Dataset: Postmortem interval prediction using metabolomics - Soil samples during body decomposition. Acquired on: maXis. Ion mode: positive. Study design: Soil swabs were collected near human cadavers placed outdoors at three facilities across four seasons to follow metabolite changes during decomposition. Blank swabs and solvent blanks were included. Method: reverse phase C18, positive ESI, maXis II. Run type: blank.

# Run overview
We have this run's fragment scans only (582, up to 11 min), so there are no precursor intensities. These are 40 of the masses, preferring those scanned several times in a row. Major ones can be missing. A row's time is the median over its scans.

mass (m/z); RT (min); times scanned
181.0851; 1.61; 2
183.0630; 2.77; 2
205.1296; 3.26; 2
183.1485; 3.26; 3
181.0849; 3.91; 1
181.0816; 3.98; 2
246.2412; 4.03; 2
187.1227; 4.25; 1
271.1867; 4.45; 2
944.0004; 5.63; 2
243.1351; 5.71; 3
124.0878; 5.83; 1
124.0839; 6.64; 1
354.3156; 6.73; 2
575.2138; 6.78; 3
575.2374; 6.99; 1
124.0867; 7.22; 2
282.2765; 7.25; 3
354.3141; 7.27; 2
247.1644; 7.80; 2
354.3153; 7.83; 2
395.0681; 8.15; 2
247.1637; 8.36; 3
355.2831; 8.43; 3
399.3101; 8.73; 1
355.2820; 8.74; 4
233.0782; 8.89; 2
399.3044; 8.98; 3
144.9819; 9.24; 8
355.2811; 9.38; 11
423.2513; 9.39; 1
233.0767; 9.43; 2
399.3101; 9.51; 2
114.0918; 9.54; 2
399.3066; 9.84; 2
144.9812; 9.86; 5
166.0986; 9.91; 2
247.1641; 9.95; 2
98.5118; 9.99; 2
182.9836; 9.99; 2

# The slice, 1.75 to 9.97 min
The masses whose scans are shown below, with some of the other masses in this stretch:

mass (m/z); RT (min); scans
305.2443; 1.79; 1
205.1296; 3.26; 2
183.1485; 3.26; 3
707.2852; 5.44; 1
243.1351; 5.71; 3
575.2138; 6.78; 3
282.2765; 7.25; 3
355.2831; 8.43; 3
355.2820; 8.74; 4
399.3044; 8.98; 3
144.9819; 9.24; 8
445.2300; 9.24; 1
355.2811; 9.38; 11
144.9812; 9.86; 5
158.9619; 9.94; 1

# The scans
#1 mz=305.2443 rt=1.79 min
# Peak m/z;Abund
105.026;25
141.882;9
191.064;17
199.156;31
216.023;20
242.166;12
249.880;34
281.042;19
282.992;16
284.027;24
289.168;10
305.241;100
Best ion formula, uncertain: C18H34NaO2+. Another ion of the same compound would help confirm this.

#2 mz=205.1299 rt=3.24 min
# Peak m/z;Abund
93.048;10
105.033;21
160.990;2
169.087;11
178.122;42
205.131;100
Best ion formula, uncertain: C10H18N2NaO+. A better scan would help confirm this. (p = 0.82).
Fragment ions:
- 105.033: C7H5O+
- 178.122: C9H17NNaO+
- 205.131: precursor

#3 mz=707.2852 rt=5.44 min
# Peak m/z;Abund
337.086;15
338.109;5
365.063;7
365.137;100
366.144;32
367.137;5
[2M+Na]+ of C20H22O5; best candidate, uncertain: Di(propylene glycol) dibenzoate, CC(COCC(C)OC(=O)c1ccccc1)OC(=O)c1ccccc1. Another ion of the same compound would help confirm this. (p = 0.52)

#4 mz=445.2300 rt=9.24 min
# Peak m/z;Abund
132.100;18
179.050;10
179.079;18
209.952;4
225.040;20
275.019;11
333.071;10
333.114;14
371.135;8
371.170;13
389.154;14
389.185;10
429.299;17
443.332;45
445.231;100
Best ion formula, uncertain: C20H39NaO7P+. Another ion of the same compound would help confirm this.

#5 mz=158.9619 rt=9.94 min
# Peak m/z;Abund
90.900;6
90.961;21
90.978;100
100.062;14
Reads as salt cluster ion. A better scan would help confirm this. (p = 0.94)

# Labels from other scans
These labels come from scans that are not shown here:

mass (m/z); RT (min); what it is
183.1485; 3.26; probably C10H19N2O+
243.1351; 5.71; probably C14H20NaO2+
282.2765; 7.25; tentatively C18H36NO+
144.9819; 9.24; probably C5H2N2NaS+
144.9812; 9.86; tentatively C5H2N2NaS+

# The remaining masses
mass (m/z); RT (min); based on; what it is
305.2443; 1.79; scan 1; tentatively C18H34NaO2+
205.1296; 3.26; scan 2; tentatively C10H18N2NaO+
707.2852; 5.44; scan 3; tentatively Di(propylene glycol) dibenzoate, C20H22O5 [2M+Na]+, usually a lab contaminant
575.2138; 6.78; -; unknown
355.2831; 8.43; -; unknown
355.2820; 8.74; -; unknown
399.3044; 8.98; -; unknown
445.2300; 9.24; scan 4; tentatively C20H39NaO7P+
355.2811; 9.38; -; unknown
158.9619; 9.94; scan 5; probably a salt cluster ion